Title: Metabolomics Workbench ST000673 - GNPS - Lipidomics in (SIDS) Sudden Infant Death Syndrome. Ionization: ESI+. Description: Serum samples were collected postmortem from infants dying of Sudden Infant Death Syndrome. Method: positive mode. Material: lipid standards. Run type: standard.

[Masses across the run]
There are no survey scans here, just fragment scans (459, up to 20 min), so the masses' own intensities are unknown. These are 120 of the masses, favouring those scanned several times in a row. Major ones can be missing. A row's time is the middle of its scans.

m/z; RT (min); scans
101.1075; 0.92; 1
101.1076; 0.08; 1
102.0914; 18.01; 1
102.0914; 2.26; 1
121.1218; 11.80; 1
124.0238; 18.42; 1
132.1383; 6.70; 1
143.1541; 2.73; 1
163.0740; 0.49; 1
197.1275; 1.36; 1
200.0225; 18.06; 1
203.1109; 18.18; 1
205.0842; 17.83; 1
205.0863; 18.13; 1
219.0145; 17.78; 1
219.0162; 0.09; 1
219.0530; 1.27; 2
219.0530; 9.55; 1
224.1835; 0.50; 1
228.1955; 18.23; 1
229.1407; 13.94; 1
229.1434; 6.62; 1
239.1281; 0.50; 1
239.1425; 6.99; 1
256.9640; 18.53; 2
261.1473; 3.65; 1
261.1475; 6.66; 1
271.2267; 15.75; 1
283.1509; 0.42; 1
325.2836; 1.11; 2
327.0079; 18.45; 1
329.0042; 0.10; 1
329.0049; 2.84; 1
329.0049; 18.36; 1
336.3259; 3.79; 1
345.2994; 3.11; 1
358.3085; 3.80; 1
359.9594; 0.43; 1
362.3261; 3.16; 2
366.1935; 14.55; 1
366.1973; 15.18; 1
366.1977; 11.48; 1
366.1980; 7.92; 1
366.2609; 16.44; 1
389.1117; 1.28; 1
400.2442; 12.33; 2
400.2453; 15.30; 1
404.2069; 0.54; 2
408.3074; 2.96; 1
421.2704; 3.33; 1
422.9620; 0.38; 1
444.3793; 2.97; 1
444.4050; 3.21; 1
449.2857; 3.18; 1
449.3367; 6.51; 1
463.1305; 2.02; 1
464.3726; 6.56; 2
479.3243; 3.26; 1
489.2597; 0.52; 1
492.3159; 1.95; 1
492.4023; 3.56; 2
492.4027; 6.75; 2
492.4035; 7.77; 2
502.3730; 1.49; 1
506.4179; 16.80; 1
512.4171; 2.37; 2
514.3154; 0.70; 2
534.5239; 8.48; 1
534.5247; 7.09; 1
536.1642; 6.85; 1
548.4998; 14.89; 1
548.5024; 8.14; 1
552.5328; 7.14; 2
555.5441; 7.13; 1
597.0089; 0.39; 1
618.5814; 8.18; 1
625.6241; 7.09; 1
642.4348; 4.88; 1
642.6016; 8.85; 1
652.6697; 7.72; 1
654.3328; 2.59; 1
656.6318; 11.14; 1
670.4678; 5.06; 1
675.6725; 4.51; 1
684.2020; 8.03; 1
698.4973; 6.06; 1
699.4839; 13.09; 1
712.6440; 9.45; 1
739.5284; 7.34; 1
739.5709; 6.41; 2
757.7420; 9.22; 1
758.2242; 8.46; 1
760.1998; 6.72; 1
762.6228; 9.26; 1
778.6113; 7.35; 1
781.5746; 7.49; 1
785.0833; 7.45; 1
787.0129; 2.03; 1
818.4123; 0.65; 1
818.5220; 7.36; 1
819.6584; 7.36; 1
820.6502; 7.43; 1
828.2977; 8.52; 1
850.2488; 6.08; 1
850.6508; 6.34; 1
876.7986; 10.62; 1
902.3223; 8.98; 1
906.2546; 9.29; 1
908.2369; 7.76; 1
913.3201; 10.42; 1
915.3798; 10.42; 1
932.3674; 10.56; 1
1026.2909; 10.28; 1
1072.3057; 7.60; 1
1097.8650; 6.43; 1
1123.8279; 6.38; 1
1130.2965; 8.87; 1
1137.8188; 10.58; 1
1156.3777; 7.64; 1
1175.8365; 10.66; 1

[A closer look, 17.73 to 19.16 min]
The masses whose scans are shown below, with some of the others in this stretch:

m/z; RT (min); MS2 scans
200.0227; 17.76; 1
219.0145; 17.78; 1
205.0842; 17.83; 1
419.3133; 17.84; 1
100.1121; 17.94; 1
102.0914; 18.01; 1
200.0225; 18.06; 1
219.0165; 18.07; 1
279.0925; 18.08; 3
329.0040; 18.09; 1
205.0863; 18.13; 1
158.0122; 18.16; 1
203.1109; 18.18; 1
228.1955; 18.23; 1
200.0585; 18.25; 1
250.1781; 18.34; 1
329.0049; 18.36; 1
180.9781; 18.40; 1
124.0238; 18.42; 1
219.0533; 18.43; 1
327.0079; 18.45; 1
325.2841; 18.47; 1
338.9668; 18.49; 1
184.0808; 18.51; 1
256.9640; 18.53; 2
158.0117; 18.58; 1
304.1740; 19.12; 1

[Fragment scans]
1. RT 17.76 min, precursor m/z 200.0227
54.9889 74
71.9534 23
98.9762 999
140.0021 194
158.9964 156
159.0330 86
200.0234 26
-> Likely calcium adduct ion: CaC6H10NO4+.

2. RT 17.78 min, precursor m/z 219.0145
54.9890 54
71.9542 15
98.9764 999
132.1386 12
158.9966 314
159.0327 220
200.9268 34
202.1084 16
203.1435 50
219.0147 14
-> Likely calcium adduct ion: CaC4H9N3O5+.

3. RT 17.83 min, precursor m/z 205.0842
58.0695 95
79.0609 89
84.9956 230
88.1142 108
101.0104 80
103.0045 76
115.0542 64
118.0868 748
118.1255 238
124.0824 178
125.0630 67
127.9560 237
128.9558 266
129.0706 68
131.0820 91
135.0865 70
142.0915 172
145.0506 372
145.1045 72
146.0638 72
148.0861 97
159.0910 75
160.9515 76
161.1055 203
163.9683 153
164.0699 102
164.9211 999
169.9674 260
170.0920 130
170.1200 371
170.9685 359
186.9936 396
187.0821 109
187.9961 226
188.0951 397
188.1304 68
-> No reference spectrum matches. Formula: undetermined. Low-mass fragments fit 159.0910 C10H11N2+, 118.0868 C5H12NO2+, 115.0542 C9H7+.

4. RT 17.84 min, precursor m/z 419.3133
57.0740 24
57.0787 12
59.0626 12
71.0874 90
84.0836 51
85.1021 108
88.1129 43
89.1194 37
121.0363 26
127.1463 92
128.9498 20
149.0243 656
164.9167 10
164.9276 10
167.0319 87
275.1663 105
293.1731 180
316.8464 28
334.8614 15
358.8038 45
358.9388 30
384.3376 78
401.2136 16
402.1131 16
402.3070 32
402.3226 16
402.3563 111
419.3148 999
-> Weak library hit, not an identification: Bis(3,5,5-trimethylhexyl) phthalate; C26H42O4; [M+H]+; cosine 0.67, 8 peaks. Formula: undetermined. Low-mass fragments fit 88.1129 C5H14N+, 85.1021 C6H13+.

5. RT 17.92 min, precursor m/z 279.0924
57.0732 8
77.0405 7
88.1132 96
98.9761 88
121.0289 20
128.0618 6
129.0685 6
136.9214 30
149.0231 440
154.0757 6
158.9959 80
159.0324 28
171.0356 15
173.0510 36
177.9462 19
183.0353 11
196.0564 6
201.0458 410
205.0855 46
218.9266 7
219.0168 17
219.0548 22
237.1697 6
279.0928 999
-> Ion formula C18H16OP+; adduct and structure open.

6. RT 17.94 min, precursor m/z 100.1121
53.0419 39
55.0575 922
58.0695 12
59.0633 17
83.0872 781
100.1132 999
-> Ion formula C6H14N+; adduct and structure open.

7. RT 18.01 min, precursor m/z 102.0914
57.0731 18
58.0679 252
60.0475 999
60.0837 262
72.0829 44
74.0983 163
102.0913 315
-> Best ion formula, uncertain: C5H12NO+.

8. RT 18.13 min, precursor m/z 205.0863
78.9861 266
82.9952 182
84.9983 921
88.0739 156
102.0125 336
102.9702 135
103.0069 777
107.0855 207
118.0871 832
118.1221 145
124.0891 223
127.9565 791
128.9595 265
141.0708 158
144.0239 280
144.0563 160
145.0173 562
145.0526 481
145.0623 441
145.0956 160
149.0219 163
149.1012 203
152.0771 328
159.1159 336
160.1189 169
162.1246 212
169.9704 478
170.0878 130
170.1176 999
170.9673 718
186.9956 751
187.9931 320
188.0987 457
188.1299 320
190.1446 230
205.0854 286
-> Best ion formula, uncertain: C12H13O3+. The call may need more than this one scan. Much of the strong signal is not assigned to this ion.

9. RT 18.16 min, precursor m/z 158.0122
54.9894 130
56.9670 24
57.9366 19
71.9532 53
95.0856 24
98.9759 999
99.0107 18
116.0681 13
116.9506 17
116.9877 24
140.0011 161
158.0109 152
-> Likely inorganic or metal-containing ion.

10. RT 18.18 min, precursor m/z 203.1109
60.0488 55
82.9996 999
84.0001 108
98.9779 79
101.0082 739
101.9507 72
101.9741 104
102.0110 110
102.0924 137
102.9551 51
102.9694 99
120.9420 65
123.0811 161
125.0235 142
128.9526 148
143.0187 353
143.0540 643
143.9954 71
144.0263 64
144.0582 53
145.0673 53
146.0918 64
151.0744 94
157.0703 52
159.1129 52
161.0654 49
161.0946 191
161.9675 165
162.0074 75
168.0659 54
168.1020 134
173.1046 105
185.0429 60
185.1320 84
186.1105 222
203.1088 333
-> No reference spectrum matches. Formula: undetermined.

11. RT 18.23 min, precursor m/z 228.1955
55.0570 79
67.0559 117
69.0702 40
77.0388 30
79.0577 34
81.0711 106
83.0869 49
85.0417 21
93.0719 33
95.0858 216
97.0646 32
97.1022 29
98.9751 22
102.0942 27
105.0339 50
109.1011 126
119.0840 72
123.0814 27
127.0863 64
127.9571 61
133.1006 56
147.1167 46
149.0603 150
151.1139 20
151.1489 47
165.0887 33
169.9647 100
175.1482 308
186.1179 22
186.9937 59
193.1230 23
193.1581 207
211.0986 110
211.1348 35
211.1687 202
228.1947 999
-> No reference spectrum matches. Formula candidates: C13H26NO2+, score 0.48. Mass differences fit NH3 to 211.1687, H2O + NH3 to 193.1581. Low-mass fragments fit 151.1489 C11H19+, 109.1011 C8H13+, 97.1022 C7H13+, 95.0858 C7H11+, 69.0702 C5H9+.

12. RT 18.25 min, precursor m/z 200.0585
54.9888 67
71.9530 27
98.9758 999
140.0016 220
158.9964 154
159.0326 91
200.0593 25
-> Likely calcium adduct ion: CaC7H14NO3+.

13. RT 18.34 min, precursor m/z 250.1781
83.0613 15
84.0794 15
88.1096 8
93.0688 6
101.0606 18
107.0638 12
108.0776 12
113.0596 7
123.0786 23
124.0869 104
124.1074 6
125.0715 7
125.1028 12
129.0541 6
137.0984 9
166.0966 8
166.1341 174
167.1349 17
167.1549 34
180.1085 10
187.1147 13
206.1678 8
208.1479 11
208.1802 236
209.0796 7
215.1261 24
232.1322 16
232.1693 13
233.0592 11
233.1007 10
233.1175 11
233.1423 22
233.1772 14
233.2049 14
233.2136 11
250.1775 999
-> Tentatively 13-aminotridec-8-enoic acid, NCCCCC=CCCCCCCC(=O)O or a related isomer (C13H25NO2, [M+Na]+). Another ion of the same compound would help confirm this.
Peaks:
101.0606 = C5H9O2+ (C8H16NNa lost)
108.0776 = C5H11NNa+ (C8H14O2 lost)
123.0786 = C6H12NaO+ (C7H13NO lost)
250.1775 = C13H25NNaO2+ precursor

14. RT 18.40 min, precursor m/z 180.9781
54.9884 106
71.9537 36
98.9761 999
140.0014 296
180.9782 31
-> Likely inorganic or metal-containing ion.

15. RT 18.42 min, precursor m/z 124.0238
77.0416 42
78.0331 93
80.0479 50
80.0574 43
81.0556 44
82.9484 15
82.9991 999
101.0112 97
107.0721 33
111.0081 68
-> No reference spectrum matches. Formula: undetermined.

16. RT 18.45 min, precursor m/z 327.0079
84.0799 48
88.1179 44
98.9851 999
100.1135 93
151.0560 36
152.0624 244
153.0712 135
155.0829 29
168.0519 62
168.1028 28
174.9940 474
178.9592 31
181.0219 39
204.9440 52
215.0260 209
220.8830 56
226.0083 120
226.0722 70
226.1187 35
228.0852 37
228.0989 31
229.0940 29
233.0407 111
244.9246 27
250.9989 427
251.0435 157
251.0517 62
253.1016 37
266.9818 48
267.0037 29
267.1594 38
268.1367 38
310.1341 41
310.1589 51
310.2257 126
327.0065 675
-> Ion formula C9H19Cl3O4P+; adduct and structure open. A better scan would help confirm this.

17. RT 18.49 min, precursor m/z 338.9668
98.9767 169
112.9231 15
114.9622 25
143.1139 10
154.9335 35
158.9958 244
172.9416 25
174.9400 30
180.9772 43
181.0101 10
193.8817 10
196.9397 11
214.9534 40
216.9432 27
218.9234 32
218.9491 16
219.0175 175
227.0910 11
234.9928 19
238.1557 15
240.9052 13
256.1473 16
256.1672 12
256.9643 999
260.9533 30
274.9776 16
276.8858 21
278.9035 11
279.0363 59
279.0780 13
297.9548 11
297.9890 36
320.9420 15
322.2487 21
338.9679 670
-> Likely inorganic or metal-containing ion.

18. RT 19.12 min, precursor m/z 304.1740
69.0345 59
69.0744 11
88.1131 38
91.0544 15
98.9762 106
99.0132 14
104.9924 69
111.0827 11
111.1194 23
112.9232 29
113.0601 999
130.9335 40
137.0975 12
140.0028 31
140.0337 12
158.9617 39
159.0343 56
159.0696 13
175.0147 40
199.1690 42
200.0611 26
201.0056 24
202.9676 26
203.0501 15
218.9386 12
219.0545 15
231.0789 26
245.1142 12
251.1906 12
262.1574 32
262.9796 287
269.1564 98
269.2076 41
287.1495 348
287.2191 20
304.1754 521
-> Tentatively C=C(C)C(=O)OCCOCCOCCOC(=O)C(=C)C or a related isomer (C14H22O6, [M+NH4]+).
Structure candidates for C14H22O6 [M+NH4]+, most likely first:
42% C=C(C)C(=O)OCCOCCOCCOC(=O)C(=C)C
58% something else
Peaks:
69.0345 = C4H5O+
113.0601 = C6H9O2+ (C8H17NO4 lost)
199.1690 = C12H23O2+ (C2H3NO4 lost)
287.1495 = C14H23O6+ (NH3 lost)
304.1754 = C14H26NO6+ precursor

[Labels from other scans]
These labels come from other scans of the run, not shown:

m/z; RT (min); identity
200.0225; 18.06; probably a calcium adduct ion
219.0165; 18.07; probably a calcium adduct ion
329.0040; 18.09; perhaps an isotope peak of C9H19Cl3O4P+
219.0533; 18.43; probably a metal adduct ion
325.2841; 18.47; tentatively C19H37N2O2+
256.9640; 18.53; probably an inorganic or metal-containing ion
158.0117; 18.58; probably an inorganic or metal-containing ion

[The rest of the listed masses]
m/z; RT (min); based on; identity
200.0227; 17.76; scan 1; probably a calcium adduct ion
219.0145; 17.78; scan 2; probably a calcium adduct ion
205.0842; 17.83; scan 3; unlabelled
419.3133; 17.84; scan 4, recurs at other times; unlabelled (perhaps background, or a peak's tail)
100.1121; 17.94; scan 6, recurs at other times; probably C6H14N+ (perhaps background, or a peak's tail)
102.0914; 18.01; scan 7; tentatively C5H12NO+
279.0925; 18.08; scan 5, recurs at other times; probably C18H16OP+ (perhaps background, or a peak's tail)
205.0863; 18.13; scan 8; tentatively C12H13O3+ (the spectrum may be mixed)
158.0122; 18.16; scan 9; probably an inorganic or metal-containing ion
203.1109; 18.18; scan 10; unlabelled
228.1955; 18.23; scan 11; unlabelled
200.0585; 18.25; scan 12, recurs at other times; probably a calcium adduct ion (perhaps background, or a peak's tail)
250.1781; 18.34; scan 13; tentatively 13-aminotridec-8-enoic acid or an isomer, C13H25NO2 [M+Na]+
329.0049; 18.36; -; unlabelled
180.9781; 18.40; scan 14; probably an inorganic or metal-containing ion
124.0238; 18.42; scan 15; unlabelled
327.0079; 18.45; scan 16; probably C9H19Cl3O4P+
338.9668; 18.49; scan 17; probably an inorganic or metal-containing ion
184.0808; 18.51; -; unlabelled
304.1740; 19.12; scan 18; tentatively C=C(C)C(=O)OCCOCCOCCOC(=O)C(=C)C or an isomer, C14H22O6 [M+NH4]+, usually a lab contaminant